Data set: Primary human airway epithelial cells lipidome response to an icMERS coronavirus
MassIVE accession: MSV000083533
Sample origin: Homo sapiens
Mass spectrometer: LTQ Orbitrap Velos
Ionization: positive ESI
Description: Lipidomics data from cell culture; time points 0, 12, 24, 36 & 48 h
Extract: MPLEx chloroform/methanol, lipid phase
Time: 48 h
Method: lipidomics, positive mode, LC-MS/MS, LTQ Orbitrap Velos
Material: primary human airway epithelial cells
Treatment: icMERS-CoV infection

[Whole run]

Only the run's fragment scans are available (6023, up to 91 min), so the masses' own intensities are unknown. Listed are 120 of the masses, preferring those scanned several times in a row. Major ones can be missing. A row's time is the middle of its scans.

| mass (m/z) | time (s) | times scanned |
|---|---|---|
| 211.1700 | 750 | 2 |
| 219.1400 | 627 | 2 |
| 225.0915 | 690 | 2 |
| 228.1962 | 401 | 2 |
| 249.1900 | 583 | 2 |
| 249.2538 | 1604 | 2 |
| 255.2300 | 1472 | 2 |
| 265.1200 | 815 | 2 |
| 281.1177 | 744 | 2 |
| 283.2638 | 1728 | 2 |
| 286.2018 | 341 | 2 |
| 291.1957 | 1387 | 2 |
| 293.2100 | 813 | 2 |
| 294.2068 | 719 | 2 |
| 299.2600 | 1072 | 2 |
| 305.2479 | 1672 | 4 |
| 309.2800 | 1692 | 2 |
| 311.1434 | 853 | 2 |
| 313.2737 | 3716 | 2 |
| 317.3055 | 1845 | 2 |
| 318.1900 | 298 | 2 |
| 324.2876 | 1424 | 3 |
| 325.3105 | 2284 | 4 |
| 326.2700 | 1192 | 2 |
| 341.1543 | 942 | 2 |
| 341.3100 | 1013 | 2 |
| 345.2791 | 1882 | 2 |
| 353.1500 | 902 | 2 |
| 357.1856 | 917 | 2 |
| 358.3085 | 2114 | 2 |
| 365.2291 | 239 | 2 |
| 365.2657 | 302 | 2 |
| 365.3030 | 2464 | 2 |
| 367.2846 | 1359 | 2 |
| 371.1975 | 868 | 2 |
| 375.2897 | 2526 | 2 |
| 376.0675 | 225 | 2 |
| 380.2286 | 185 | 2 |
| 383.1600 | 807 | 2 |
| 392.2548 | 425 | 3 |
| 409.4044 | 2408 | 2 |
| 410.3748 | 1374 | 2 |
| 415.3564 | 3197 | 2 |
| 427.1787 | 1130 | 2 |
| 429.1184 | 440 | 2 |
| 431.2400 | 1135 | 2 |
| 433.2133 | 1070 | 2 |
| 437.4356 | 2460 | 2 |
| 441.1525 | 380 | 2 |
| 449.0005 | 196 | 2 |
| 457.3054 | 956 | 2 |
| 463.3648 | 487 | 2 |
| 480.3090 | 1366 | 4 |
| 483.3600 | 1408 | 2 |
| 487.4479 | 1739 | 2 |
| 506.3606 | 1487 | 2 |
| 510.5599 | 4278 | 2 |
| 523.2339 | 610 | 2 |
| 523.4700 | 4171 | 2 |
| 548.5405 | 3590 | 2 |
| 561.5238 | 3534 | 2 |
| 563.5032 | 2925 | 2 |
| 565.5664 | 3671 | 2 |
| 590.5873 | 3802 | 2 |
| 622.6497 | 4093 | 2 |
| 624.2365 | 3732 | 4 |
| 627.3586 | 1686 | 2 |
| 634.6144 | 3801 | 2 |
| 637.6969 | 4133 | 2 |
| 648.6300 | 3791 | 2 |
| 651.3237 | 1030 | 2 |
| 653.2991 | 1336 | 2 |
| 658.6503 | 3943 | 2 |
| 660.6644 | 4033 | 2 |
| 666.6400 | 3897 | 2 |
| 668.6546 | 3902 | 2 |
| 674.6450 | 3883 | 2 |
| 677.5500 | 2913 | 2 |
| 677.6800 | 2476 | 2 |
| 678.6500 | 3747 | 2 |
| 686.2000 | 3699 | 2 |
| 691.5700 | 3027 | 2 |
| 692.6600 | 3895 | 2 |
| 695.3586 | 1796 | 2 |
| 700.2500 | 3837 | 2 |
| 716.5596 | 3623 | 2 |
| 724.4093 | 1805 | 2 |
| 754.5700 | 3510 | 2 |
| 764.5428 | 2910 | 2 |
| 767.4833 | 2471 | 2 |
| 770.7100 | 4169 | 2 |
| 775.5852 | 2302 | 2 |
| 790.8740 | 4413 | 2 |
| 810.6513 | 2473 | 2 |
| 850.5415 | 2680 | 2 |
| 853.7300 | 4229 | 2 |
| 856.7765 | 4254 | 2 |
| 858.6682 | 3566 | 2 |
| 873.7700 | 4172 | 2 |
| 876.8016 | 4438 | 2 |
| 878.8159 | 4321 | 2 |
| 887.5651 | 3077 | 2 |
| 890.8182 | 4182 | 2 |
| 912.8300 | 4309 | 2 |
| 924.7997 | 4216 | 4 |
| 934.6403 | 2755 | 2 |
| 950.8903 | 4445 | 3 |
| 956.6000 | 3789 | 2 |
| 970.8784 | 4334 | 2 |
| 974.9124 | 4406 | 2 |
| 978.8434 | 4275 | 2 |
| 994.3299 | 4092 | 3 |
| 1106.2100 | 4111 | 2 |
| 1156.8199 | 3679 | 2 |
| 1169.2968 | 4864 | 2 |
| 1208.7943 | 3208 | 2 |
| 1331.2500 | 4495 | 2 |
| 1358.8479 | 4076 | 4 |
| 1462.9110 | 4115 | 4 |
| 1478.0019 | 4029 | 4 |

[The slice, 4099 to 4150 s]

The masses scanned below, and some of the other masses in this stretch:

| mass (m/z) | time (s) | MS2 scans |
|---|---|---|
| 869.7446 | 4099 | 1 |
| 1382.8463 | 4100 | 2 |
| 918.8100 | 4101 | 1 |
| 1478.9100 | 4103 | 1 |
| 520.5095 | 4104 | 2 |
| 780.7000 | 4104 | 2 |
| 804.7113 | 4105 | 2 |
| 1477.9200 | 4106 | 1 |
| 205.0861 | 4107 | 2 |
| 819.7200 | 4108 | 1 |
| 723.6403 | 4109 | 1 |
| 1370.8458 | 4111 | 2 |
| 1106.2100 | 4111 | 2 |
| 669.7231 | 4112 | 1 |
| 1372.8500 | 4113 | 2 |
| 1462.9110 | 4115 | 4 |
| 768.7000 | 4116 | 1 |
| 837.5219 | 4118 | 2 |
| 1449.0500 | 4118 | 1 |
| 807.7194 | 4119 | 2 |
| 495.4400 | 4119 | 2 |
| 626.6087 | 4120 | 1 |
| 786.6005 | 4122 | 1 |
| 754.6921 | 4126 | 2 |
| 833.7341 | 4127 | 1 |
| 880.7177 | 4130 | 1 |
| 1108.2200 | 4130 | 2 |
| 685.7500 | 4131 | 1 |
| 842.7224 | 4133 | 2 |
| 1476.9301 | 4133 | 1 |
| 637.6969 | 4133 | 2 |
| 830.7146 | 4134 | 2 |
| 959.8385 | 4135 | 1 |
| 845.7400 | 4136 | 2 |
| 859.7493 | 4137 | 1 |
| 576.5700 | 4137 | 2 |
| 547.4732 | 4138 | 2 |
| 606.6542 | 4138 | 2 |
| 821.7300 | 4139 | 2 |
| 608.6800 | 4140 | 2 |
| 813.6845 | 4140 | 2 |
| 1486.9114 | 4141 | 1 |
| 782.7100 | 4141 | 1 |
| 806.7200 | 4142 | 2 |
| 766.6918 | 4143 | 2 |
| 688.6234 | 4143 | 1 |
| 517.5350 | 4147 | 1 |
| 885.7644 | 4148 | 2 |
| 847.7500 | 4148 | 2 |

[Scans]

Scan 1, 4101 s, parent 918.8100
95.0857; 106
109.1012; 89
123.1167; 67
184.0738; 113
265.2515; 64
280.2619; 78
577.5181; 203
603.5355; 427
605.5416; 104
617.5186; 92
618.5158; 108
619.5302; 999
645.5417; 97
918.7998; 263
Ion formula probably C57H108NO7+.
Peaks:
  619.5302 C39H71O5+
  603.5355 C39H71O4+
  577.5181 C37H69O4+
  123.1167 C9H15+
  109.1012 C8H13+
  95.0857 C7H11+

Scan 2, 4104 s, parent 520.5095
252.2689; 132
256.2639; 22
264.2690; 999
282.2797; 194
Cer 18:1;O2/16:0, C34H67NO3, [M+H-H2O]+; ceramide by its class-specific fragments. Double-bond positions are not determined.
Peaks:
  282.2797 C18H36NO+
  264.2690 C18H34N+
  252.2689 C17H34N+

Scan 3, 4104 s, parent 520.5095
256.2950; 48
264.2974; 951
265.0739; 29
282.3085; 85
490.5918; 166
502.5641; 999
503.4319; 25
Composition C34H66NO2+; not identified further. A better scan would help confirm this. Some main peaks are unassigned, so the spectrum may be mixed.

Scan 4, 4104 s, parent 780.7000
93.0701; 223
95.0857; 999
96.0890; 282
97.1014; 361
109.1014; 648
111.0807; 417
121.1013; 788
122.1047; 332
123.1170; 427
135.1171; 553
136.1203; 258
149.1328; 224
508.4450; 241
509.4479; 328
By mass alone: 149.1328 C11H17+, 135.1171 C10H15+, 123.1170 C9H15+, 121.1013 C9H13+, 109.1014 C8H13+, 97.1014 C7H13+, 95.0857 C7H11+, 93.0701 C7H9+.

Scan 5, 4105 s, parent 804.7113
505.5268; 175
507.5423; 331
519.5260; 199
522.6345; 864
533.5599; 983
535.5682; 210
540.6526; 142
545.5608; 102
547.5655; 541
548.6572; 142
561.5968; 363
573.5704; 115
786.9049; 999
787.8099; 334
Composition C50H94NO6+; not identified further. A better scan would help confirm this.

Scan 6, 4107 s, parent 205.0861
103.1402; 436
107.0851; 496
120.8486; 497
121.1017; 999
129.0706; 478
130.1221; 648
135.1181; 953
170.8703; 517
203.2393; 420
Ion formula probably C12H13O3+.

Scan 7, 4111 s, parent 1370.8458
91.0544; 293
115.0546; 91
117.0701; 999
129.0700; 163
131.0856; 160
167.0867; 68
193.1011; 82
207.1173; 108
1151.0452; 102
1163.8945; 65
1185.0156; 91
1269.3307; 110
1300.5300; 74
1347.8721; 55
By mass alone: 167.0867 C13H11+, 131.0856 C10H11+, 129.0700 C10H9+, 117.0701 C9H9+, 115.0546 C9H7+, 91.0544 C7H7+.

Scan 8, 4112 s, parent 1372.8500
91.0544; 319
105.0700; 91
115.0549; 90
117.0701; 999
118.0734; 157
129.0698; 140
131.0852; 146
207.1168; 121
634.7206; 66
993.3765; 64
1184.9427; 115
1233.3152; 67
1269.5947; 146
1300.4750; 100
By mass alone: 131.0852 C10H11+, 129.0698 C10H9+, 117.0701 C9H9+, 115.0549 C9H7+, 105.0700 C8H9+, 91.0544 C7H7+.

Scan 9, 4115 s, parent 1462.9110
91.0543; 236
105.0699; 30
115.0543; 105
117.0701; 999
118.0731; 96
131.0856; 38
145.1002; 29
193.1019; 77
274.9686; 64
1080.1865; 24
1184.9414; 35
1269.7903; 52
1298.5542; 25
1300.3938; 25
By mass alone: 117.0701 C9H9+, 115.0543 C9H7+, 91.0543 C7H7+.

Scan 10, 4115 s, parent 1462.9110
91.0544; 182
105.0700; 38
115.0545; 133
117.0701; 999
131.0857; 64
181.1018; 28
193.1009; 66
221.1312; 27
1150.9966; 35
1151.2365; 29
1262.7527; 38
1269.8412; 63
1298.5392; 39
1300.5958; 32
By mass alone: 131.0857 C10H11+, 117.0701 C9H9+, 115.0545 C9H7+, 91.0544 C7H7+.

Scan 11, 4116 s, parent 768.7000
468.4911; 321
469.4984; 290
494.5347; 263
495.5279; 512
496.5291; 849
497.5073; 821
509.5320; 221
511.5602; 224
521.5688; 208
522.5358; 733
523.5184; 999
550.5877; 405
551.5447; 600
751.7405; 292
Ion formula probably C47H92NO6+. What was isolated is the M+2 isotope of that ion.

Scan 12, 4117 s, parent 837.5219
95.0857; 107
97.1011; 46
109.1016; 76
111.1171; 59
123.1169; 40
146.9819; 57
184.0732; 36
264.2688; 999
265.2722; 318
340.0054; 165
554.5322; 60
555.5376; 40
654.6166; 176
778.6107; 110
By mass alone: 111.1171 C8H15+, 109.1016 C8H13+, 95.0857 C7H11+.

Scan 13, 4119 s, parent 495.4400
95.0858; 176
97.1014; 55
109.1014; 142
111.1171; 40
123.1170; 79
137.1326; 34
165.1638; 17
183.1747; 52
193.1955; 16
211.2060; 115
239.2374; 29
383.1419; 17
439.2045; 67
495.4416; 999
Ion formula probably C31H59O4+.
Peaks:
  495.4416 precursor
  239.2374 C16H31O+
  211.2060 C14H27O+
  193.1955 C14H25+
  183.1747 C12H23O+
  165.1638 C12H21+
  137.1326 C10H17+
  123.1170 C9H15+
  111.1171 C8H15+
  109.1014 C8H13+
  97.1014 C7H13+
  95.0858 C7H11+

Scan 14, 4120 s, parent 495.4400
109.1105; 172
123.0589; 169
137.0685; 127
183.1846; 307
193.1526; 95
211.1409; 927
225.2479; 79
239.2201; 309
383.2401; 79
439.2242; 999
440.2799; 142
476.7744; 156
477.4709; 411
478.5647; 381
Composition C31H59O4+; not identified further. A better scan would help confirm this.

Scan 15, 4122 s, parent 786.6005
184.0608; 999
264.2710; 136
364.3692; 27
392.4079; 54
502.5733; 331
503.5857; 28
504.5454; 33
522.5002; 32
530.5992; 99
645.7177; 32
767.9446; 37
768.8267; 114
Ion formula probably C44H85NO8P+.
Peaks:
  184.0608 C8H10NO4+

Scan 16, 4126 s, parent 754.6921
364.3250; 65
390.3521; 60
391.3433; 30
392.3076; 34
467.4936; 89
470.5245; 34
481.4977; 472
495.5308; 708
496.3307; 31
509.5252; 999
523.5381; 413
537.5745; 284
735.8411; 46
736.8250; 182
Ion formula probably C46H92NO6+.

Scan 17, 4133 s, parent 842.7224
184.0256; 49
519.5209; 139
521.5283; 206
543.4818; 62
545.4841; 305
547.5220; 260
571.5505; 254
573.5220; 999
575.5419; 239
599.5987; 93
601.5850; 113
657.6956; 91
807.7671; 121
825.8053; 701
Ion formula probably C53H96NO6+.
Peaks:
  657.6956 C46H89O+
  599.5987 C38H79O4+
  575.5419 C38H71O3+
  573.5220 C38H69O3+
  547.5220 C40H67+
  545.4841 C35H63NO3+•
  521.5283 C35H69O2+

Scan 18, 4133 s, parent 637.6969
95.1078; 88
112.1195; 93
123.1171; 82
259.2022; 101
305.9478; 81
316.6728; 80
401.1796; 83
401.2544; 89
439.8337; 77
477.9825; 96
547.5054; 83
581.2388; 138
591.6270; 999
Likely inorganic or metal-containing ion.

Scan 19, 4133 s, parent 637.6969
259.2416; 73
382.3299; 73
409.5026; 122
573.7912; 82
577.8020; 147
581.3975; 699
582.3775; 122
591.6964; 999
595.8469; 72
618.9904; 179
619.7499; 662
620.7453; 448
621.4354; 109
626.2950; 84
Likely inorganic or metal-containing ion. A better scan would help confirm this.

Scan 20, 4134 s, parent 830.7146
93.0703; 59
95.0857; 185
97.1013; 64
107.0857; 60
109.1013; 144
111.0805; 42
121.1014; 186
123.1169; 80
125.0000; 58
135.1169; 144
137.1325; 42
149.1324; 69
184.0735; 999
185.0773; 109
By mass alone: 149.1324 C11H17+, 135.1169 C10H15+, 123.1169 C9H15+, 121.1014 C9H13+, 109.1013 C8H13+, 107.0857 C8H11+, 97.1013 C7H13+, 95.0857 C7H11+, 93.0703 C7H9+.

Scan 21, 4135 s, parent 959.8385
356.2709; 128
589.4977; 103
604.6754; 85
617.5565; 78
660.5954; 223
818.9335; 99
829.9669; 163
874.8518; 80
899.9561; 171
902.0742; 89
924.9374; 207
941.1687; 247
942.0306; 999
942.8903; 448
Ion formula probably C59H111N2O7+. Another ion of the same compound would help confirm this.

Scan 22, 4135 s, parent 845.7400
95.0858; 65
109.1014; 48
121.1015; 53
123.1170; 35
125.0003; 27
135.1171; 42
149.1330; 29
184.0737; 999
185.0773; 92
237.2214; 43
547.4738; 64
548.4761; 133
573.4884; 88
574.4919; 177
By mass alone: 121.1015 C9H13+, 95.0858 C7H11+.

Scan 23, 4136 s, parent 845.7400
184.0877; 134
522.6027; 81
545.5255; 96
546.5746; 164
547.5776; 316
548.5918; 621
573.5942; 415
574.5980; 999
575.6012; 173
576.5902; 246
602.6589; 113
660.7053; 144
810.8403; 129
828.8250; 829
Ion formula probably C53H98NO6+. What was isolated is the M+1 isotope of that ion.

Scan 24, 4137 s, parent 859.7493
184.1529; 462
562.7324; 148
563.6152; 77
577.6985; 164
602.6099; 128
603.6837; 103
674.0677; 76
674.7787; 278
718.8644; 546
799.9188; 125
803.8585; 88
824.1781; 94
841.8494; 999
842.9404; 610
Ion formula probably C53H99N2O6+. Another ion of the same compound would help confirm this. Some main peaks are unassigned, so the spectrum may be mixed.

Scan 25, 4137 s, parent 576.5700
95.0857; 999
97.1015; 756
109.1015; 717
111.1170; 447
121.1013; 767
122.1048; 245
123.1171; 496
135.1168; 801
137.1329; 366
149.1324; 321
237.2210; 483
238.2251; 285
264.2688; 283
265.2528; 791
Formula candidates: C38H74NO2+ 0.65. If C38H74NO2+: assigned product ions: 265.2528 C18H33O+, 264.2688 C18H34N+, 237.2210 C16H29O+, 149.1324 C11H17+, 137.1329 C10H17+, 135.1168 C10H15+, 123.1171 C9H15+, 121.1013 C9H13+, 111.1170 C8H15+, 109.1015 C8H13+, 97.1015 C7H13+, 95.0857 C7H11+.

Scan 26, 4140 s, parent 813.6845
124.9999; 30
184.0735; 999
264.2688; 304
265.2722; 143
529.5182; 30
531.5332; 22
Fragments are those of a sphingomyelin. Mass fits SM 42:2;O2, C47H93N2O6P, as [M+H]+.
Peaks:
  264.2688 C18H34N+
  184.0735 C5H15NO4P+

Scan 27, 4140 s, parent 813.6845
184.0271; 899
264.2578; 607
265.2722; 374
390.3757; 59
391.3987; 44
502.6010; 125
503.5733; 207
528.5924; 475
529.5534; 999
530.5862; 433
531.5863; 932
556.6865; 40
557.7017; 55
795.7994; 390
Composition C47H94N2O6P+; not identified further. A better scan would help confirm this.

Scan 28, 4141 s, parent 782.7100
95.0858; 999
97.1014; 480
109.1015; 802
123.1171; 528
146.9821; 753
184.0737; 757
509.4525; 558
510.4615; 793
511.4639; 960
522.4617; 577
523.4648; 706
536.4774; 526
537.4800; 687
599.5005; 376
By mass alone: 123.1171 C9H15+, 109.1015 C8H13+, 97.1014 C7H13+, 95.0858 C7H11+.

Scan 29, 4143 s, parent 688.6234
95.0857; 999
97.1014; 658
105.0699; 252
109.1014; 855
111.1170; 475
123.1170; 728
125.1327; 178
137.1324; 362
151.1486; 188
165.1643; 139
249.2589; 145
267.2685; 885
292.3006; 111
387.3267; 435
Ion formula probably C44H82NO4+.
Peaks:
  387.3267 C26H43O2+
  292.3006 C20H38N+
  267.2685 C18H35O+
  249.2589 C18H33+
  165.1643 C12H21+
  151.1486 C11H19+
  137.1324 C10H17+
  125.1327 C9H17+
  123.1170 C9H15+
  111.1170 C8H15+
  109.1014 C8H13+
  105.0699 C8H9+
  97.1014 C7H13+
  95.0857 C7H11+

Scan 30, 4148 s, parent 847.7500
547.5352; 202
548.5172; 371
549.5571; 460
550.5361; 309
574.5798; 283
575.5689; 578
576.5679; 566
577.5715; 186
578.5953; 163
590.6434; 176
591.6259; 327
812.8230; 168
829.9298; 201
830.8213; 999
Ion formula probably C52H99N2O6+. Another ion of the same compound would help confirm this.

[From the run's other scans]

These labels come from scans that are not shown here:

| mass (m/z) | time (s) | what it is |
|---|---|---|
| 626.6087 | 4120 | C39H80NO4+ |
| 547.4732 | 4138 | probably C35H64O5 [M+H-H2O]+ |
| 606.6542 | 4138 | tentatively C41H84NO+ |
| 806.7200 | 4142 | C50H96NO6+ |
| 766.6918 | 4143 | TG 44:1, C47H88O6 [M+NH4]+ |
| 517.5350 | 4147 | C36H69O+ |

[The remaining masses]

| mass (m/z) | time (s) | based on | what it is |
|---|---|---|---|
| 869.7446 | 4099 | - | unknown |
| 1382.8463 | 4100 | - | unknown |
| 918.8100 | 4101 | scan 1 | tentatively C57H108NO7+ |
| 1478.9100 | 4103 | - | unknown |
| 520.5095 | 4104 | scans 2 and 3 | Cer 18:1;O2/16:0, C34H67NO3 [M+H-H2O]+ |
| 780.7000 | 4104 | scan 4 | unknown |
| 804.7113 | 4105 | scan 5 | probably C50H94NO6+ |
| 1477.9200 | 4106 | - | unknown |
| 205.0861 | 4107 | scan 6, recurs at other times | tentatively C12H13O3+ (perhaps background, or a peak's tail) |
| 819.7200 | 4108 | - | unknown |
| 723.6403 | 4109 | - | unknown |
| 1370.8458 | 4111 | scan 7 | unknown |
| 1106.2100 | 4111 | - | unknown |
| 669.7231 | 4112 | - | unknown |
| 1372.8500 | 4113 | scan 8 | unknown |
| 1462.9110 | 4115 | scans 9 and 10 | unknown |
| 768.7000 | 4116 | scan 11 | perhaps an isotope peak of C47H92NO6+ |
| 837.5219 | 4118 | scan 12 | unknown |
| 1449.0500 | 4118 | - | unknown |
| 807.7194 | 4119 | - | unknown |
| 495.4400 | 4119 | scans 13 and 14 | tentatively C31H59O4+ |
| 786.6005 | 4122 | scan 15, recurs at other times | tentatively C44H85NO8P+ (perhaps background, or a peak's tail) |
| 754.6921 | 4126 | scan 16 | tentatively C46H92NO6+ |
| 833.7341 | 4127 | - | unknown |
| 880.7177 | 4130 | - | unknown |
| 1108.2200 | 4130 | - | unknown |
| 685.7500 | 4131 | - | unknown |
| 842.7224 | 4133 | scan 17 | tentatively C53H96NO6+ |
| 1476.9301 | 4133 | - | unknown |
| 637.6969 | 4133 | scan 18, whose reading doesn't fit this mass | unknown |
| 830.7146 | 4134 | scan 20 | unknown |
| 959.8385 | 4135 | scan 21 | tentatively C59H111N2O7+ |
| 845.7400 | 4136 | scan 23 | perhaps an isotope peak of C53H98NO6+ |
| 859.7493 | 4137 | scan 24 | tentatively C53H99N2O6+ (the spectrum may be mixed) |
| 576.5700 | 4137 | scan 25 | unknown |
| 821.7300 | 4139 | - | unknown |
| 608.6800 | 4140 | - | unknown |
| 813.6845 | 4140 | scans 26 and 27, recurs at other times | SM 42:2;O2, C47H93N2O6P [M+H]+ (perhaps background, or a peak's tail) |
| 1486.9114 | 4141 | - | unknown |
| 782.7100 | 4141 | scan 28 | unknown |
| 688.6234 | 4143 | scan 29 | tentatively C44H82NO4+ |
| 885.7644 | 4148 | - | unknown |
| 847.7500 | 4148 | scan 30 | tentatively C52H99N2O6+ |